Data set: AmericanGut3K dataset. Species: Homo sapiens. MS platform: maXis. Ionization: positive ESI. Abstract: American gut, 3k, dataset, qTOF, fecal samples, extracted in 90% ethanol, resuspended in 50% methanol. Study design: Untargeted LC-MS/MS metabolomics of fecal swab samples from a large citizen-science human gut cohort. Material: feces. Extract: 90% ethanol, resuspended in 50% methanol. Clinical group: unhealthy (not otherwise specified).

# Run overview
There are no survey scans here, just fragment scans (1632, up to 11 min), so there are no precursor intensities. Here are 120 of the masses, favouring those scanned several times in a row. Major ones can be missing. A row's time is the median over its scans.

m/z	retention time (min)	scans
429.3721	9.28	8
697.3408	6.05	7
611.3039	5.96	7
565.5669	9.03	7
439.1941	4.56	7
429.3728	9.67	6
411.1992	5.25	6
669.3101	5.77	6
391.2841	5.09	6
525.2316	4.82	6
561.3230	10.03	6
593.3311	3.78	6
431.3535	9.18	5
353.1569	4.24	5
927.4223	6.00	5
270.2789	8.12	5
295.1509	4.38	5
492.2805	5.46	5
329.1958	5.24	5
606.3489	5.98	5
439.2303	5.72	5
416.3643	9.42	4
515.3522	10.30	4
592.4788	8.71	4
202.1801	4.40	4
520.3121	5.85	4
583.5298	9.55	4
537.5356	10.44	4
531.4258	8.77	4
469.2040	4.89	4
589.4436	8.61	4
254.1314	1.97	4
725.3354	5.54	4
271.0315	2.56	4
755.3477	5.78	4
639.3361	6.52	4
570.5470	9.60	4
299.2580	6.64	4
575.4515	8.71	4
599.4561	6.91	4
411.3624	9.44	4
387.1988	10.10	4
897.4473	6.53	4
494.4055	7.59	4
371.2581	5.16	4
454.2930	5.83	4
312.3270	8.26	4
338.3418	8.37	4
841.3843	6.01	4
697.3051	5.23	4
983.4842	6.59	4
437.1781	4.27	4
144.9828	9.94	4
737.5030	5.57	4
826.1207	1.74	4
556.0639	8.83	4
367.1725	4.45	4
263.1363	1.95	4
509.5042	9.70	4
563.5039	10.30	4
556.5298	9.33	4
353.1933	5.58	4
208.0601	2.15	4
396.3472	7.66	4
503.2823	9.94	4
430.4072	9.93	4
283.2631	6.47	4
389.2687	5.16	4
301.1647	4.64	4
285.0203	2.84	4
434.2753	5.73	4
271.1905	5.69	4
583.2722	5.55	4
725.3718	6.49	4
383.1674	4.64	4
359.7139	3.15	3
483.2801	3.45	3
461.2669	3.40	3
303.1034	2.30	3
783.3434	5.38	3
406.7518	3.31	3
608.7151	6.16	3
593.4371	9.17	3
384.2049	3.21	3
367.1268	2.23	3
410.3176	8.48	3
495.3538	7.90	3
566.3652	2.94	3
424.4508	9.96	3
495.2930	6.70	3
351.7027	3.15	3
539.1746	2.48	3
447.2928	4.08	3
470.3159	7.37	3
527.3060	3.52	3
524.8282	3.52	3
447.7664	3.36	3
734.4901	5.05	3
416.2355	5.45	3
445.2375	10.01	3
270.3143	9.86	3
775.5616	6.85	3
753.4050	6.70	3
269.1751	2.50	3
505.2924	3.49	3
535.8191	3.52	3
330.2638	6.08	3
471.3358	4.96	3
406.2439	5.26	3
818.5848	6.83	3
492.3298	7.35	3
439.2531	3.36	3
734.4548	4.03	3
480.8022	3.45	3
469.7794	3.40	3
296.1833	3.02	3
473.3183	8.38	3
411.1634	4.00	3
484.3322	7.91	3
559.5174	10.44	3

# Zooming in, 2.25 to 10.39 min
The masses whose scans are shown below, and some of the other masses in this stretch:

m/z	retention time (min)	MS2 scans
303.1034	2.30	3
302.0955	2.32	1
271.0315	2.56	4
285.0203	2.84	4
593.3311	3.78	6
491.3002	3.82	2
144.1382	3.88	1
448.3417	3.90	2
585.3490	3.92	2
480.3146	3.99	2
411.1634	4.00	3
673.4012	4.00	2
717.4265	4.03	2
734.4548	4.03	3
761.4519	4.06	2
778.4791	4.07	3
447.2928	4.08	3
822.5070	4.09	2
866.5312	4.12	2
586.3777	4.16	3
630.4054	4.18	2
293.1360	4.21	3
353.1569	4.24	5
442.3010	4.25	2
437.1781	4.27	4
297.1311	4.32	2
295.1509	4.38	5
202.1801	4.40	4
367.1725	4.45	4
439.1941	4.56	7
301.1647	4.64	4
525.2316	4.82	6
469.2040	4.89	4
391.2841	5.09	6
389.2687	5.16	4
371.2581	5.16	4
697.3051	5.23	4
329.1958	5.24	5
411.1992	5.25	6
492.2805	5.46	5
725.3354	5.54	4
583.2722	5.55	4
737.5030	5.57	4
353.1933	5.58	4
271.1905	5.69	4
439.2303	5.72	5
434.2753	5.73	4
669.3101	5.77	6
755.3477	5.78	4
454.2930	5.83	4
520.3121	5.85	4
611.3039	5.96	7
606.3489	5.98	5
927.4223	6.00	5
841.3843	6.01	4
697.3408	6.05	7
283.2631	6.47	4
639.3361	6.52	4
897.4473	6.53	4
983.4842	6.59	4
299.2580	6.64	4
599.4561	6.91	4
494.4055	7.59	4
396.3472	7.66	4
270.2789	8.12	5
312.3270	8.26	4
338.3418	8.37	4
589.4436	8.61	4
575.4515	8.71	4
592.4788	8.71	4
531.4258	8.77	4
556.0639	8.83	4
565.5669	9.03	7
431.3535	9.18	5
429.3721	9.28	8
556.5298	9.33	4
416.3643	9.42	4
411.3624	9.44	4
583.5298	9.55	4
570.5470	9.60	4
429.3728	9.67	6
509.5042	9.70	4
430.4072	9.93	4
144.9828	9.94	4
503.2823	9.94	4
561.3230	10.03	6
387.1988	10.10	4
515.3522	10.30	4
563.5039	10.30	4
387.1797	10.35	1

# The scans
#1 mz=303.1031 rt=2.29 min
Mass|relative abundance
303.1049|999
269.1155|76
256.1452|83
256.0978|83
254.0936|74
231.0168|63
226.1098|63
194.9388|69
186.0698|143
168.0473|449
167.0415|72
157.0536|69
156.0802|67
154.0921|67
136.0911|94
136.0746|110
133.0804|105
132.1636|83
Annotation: Losses from the precursor: H2S to 269.1155.

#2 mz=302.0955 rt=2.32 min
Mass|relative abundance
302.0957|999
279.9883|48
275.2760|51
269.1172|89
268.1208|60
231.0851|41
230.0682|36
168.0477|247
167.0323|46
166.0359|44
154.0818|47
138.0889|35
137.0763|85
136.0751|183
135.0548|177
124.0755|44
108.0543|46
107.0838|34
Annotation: Best ion formula, uncertain: C15H16N3O2S+.

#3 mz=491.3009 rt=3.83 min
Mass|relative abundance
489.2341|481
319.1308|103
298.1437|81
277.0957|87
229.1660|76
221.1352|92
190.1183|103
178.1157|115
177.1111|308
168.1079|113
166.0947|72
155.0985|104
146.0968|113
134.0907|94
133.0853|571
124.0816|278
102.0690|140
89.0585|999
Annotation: Best ion formula, uncertain: C28H43O7+. This scan alone may not settle the call. Confidence 0.78.

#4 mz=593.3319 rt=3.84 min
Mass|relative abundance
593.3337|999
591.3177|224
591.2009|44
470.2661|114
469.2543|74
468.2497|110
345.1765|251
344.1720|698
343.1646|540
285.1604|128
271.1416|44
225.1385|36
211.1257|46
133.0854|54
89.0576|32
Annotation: C33H45N4O6+; most likely C33H44N4O6 as [M+H]+. No structure assigned. Confidence 0.84.
Chance of each structure for C33H44N4O6 [M+H]+: 0.12 CCC1=C(C)C(=O)NC1CC1=NC(=Cc2[nH]c(CC3NC(=O)C(CC)C3C)c(C)c2CCC(=O)O)C(CCC(=O)O)=C1C (in silico); 0.04 CCC=C(C)C(Cc1[nH]c(C=C2N=C(CC3NC(=O)C(C)=C3CC)C(C)=C2CCC(=O)O)c(CCC(=O)O)c1C)NC=O; 0.84 something else

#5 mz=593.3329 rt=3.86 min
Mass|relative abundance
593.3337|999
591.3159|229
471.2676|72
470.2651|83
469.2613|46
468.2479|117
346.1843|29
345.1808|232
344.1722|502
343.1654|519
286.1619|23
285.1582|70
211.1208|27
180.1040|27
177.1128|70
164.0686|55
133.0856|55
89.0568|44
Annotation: C33H45N4O6+; most likely C33H44N4O6 as [M+H]+. No structure assigned. Confidence 0.85. Class: Tetrapyrroles and derivatives.
Chance of each structure for C33H44N4O6 [M+H]+: 0.12 CCC1=C(C)C(=O)NC1CC1=NC(=Cc2[nH]c(CC3NC(=O)C(CC)C3C)c(C)c2CCC(=O)O)C(CCC(=O)O)=C1C (in silico); 0.04 CCC=C(C)C(Cc1[nH]c(C=C2N=C(CC3NC(=O)C(C)=C3CC)C(C)=C2CCC(=O)O)c(CCC(=O)O)c1C)NC=O; 0.84 something else

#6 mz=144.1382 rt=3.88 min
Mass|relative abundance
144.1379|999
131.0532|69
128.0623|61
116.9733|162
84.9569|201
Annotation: Composition C8H18NO+; not identified further.

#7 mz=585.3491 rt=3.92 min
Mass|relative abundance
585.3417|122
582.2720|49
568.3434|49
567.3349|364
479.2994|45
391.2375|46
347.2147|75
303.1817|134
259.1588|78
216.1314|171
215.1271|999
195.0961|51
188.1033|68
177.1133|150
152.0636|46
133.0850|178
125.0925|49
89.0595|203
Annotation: Losses from the precursor: H2O to 567.3349. C27H53O13+; most likely C27H52O13 as [M+H]+. No structure assigned. This scan alone may not settle the call. Confidence 0.73.
Chance of each structure for C27H52O13 [M+H]+: 0.07 O=C(O)CCCCCCCC(=O)OCCOCCOCCOCCOCCOCCOCCOCCOCCO (in silico); 0.05 C#CCOCCOCCOCCOCCOCCOCCOCCOCCOCCOCCOCCOCCO; 0.88 something else

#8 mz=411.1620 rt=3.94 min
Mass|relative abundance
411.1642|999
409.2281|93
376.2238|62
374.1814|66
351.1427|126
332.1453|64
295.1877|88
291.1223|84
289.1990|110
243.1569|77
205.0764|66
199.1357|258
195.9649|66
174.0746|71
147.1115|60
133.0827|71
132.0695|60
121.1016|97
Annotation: By mass alone: 147.1115 C6H15N2O2+, 121.1016 C9H13+.

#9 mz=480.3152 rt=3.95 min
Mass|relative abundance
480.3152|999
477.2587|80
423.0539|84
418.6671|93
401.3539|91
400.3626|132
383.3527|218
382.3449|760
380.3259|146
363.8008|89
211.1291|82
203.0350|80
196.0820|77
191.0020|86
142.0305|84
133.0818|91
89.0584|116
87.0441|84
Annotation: C27H46NO4S+; most likely C27H45NO4S as [M+H]+. No structure assigned. Confidence 0.73. Class: Steroids and steroid derivatives. This scan alone may not settle the call.

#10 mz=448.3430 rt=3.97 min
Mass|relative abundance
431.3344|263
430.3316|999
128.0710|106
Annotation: Losses from the precursor: H2O to 430.3316. Composition C27H46NO4+; not identified further. This scan alone may not settle the call. Confidence 0.92.

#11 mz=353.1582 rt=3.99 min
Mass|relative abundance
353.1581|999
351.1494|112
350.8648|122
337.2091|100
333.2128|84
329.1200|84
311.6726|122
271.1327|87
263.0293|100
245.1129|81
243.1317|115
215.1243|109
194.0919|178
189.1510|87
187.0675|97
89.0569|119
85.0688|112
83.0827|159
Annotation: Best ion formula, uncertain: C16H26NaO7+. This scan alone may not settle the call.

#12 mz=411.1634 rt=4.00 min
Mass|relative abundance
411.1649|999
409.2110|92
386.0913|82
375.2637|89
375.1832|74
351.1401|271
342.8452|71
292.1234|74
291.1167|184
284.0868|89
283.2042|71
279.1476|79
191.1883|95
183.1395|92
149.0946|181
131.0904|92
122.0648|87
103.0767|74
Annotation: Losses from the precursor: C2H4O2 to 351.1401.

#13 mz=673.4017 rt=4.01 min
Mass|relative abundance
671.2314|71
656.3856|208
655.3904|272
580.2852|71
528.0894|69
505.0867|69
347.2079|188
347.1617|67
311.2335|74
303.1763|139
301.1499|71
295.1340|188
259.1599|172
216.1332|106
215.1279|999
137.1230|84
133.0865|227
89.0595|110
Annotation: Losses from the precursor: H2O to 655.3904. Best ion formula, uncertain: C31H61O15+. This scan alone may not settle the call. Confidence 0.80.

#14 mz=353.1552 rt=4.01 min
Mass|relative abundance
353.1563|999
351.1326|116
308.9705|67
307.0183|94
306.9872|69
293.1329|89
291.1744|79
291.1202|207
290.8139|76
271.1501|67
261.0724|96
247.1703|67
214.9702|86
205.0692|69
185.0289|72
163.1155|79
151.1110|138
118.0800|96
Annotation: Losses from the precursor: C2H4O2 to 293.1329. Best ion formula, uncertain: C16H26NaO7+. This scan alone may not settle the call.

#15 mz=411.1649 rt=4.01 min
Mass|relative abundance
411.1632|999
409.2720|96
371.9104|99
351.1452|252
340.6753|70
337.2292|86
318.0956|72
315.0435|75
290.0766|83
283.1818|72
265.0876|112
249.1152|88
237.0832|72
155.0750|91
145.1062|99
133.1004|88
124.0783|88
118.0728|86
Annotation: By mass alone: 133.1004 C10H13+.

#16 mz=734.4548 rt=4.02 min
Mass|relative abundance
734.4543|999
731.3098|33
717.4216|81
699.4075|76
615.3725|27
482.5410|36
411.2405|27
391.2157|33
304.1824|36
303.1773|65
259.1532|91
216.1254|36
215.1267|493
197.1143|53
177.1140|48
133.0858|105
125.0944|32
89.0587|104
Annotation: C33H68NO16+; most likely C33H64O16 as [M+NH4]+. No structure assigned. Confidence 0.89.
Chance of each structure for C33H64O16 [M+NH4]+: 0.19 O=C(O)CCCCCCCC(=O)OCCOCCOCCOCCOCCOCCOCCOCCOCCOCCOCCOCCO (in silico); 0.81 something else

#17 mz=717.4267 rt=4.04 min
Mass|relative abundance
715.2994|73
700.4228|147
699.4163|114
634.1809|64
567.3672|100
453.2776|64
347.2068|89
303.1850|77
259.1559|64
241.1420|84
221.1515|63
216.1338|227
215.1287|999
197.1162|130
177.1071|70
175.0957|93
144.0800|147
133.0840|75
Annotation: Comes out with scan 16, and together they fit one molecule, C33H64O16, as [M+NH4]+ there and [M+H]+ here. The ion is then C33H65O16+.

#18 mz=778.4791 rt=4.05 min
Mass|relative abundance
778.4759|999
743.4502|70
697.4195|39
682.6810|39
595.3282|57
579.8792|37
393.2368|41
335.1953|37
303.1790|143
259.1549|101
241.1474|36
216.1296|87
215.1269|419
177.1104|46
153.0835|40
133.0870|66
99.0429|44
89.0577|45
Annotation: Composition C35H72NO17+; not identified further. This scan alone may not settle the call. Confidence 0.97.

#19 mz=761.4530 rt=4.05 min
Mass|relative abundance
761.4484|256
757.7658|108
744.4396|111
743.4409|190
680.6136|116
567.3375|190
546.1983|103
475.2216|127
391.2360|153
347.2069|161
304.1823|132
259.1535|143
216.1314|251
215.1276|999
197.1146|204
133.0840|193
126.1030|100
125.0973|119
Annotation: Losses from the precursor: H2O to 743.4409. C35H69O17+; most likely C35H68O17 as [M+H]+. No structure assigned. This scan alone may not settle the call. Confidence 0.87.
Chance of each structure for C35H68O17 [M+H]+: 0.15 O=C(O)CCCCCCCC(=O)OCCOCCOCCOCCOCCOCCOCCOCCOCCOCCOCCOCCOCCO (in silico); 0.85 something else

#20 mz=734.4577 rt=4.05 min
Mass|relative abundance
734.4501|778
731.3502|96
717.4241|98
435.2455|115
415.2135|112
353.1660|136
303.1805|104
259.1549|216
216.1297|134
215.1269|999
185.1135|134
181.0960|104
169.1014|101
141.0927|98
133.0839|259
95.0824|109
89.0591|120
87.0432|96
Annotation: Best ion formula, uncertain: C33H68NO16+. This scan alone may not settle the call. Confidence 0.89.

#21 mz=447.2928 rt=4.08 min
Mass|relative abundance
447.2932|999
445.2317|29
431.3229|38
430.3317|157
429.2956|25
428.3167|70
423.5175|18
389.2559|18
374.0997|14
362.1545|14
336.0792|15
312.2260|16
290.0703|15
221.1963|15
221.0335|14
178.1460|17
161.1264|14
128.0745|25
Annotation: Best ion formula, uncertain: C21H44NaO8+. Another ion of the same compound would help confirm this.

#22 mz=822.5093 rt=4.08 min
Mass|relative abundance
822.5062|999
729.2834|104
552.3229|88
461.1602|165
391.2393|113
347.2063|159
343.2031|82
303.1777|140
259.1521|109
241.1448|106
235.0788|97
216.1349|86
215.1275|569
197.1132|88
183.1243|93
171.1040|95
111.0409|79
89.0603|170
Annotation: C37H76NO18+; most likely C37H72O18 as [M+NH4]+. No structure assigned. This scan alone may not settle the call. Confidence 0.75.
Chance of each structure for C37H72O18 [M+NH4]+: 0.14 O=C(O)CCCCCCCC(=O)OCCOCCOCCOCCOCCOCCOCCOCCOCCOCCOCCOCCOCCOCCO (in silico); 0.86 something else

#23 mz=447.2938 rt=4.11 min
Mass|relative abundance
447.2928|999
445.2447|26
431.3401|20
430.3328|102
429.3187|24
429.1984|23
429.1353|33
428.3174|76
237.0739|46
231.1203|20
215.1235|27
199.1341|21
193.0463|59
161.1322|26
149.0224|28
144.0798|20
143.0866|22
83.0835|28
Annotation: By mass alone: 161.1322 C12H17+, 144.0798 C10H10N+.

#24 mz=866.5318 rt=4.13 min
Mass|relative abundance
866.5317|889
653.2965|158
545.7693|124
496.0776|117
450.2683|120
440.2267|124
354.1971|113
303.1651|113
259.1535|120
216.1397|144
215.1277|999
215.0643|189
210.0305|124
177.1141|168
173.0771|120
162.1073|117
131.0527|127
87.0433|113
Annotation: Composition C39H80NO19+; not identified further. This scan alone may not settle the call.

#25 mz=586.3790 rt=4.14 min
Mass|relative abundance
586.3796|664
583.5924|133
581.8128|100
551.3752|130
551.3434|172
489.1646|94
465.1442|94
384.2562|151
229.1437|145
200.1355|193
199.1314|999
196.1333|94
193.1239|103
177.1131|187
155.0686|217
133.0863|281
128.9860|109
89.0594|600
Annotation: C27H56NO12+; most likely C27H52O12 as [M+NH4]+. No structure assigned. This scan alone may not settle the call. Confidence 0.73.

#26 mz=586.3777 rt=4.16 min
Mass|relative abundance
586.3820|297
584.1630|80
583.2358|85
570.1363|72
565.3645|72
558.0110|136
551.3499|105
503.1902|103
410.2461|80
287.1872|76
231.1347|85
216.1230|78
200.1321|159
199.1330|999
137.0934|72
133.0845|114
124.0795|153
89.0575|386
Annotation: C27H56NO12+; most likely C27H52O12 as [M+NH4]+. No structure assigned. This scan alone may not settle the call. Confidence 0.73.

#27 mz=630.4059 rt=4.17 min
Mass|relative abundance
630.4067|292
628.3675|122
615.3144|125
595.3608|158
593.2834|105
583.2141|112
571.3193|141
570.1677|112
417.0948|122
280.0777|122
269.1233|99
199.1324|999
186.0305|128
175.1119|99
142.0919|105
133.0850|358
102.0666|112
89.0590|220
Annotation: C29H60NO13+; most likely C29H56O13 as [M+NH4]+. No structure assigned. This scan alone may not settle the call. Confidence 0.78.

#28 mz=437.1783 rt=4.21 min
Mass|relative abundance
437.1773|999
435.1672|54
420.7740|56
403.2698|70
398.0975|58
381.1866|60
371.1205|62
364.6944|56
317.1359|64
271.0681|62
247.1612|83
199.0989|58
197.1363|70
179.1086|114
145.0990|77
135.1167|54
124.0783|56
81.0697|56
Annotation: Composition C20H30NaO9+; not identified further. This scan alone may not settle the call.

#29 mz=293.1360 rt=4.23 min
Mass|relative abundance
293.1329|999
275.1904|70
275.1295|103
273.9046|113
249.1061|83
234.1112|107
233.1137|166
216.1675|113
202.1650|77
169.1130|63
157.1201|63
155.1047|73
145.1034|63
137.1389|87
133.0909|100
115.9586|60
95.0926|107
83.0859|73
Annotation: Losses from the precursor: C2H4O2 to 233.1137. Best ion formula, uncertain: C14H22NaO5+.

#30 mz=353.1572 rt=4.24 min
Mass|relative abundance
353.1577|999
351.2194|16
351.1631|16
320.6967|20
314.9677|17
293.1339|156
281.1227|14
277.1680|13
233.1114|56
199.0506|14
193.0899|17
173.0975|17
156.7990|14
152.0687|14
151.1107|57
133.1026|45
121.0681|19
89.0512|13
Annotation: Losses from the precursor: C2H4O2 to 293.1339. Best ion formula, uncertain: C16H26NaO7+.

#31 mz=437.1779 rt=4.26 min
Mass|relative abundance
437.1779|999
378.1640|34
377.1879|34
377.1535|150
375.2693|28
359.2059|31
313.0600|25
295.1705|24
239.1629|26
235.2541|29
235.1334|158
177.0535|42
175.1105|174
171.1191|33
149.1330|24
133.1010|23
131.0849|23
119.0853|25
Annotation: Losses from the precursor: C2H4O2 to 377.1535. Composition C20H30NaO9+; not identified further.

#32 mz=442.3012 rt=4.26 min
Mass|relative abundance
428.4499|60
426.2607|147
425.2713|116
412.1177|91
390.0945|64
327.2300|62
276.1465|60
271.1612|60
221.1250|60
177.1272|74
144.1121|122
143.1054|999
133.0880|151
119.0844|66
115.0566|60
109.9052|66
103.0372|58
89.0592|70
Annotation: Losses from the precursor: NH3 to 425.2713. Best ion formula, uncertain: C20H44NO9+. Another ion of the same compound would help confirm this. Confidence 0.73.

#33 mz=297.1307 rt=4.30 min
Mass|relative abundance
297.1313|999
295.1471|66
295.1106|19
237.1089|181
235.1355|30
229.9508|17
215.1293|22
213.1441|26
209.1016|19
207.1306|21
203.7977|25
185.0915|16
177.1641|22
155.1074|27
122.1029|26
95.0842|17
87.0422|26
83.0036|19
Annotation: Losses from the precursor: C2H4O2 to 237.1089. Best ion formula, uncertain: C13H22NaO6+.

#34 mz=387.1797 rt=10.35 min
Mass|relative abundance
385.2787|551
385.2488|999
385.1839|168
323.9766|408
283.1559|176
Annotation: Best ion formula, uncertain: C22H27O6+.

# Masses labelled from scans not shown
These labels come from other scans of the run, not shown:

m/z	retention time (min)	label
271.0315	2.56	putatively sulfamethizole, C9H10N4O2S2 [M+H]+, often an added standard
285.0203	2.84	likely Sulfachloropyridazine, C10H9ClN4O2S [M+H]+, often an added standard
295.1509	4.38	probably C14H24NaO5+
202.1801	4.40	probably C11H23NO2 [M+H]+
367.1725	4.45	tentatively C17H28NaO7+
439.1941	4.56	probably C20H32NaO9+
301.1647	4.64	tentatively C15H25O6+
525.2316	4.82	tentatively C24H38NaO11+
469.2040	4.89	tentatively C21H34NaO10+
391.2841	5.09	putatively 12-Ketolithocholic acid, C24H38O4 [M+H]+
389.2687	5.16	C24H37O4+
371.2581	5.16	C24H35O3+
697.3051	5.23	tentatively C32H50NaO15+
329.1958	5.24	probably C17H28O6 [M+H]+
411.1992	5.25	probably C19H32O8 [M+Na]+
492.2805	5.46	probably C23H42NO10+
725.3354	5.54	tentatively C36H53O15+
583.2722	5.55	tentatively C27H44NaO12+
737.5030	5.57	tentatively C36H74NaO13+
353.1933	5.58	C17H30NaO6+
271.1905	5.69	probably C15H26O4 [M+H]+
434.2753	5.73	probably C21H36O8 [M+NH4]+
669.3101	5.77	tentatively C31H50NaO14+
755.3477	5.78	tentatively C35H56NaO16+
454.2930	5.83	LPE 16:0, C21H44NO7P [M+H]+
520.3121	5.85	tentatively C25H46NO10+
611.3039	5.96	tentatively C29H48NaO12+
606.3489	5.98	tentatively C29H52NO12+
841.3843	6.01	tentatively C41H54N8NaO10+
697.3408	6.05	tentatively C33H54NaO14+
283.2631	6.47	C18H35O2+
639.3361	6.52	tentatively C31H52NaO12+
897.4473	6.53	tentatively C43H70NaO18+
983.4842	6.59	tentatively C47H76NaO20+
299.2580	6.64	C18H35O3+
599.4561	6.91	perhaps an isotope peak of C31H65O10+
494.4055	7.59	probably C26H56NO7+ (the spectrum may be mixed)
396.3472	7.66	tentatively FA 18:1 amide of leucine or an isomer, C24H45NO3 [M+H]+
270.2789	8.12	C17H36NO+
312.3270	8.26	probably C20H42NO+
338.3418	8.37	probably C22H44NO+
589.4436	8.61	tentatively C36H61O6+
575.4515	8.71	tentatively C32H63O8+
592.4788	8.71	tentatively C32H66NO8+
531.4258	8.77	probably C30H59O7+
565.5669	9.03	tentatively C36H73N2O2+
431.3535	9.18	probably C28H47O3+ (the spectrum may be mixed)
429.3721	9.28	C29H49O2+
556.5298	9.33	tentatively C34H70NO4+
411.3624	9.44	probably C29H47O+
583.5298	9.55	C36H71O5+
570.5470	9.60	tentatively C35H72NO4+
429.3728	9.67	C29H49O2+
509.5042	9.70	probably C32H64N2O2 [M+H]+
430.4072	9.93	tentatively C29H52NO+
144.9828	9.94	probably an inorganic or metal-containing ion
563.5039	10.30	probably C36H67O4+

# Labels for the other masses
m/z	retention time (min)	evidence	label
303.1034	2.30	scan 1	not assigned
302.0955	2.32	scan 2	tentatively C15H16N3O2S+
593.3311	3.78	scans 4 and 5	probably C33H44N4O6 [M+H]+
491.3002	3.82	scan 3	tentatively C28H43O7+, in a PEG-type series, so probably a contaminant
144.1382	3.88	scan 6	probably C8H18NO+
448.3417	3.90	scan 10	probably C27H46NO4+
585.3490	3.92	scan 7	probably C27H52O13 [M+H]+, in a PEG-type series, so probably a contaminant
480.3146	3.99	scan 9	probably C27H45NO4S [M+H]+
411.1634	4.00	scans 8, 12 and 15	not assigned
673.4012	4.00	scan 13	tentatively C31H61O15+, in a PEG-type series, so probably a contaminant
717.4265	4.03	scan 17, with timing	probably [M+H]+ of the molecule that gives 734.4548 (C33H64O16), in a PEG-type series, so probably a contaminant
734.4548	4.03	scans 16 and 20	probably C33H64O16 [M+NH4]+, in a PEG-type series, so probably a contaminant
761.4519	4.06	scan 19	probably C35H68O17 [M+H]+, in a PEG-type series, so probably a contaminant
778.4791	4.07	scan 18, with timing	probably [M+NH4]+ of the molecule that gives 761.4519 (C35H68O17), in a PEG-type series, so probably a contaminant
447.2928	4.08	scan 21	tentatively C21H44NaO8+
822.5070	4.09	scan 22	probably C37H72O18 [M+NH4]+, in a PEG-type series, so probably a contaminant
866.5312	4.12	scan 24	probably C39H80NO19+, in a PEG-type series, so probably a contaminant
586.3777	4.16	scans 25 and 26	probably C27H52O12 [M+NH4]+
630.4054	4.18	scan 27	probably C29H56O13 [M+NH4]+
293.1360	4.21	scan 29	tentatively C14H22NaO5+
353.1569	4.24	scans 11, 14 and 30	tentatively C16H26NaO7+
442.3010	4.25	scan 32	tentatively C20H44NO9+, in a PEG-type series, so probably a contaminant
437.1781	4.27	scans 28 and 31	probably C20H30NaO9+
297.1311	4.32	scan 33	tentatively C13H22NaO6+
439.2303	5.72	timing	probably [M+Na]+ of the molecule that gives 434.2753 (C21H36O8)
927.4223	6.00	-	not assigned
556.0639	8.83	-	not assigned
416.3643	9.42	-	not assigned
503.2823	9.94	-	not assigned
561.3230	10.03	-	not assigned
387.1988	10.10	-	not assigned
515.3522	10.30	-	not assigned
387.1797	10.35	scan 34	tentatively C22H27O6+

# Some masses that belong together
- At 4.03 min, 2 masses probably come from one molecule, C33H64O16, in a PEG-type series, so probably a contaminant: 734.4548 [M+NH4]+ and 717.4265 [M+H]+.
- At 4.06 min, 2 masses probably come from one molecule, C35H68O17, in a PEG-type series, so probably a contaminant: 761.4519 [M+H]+ and 778.4791 [M+NH4]+.
- At 5.73 min, 2 masses probably come from one molecule, C21H36O8: 434.2753 [M+NH4]+ and 439.2303 [M+Na]+.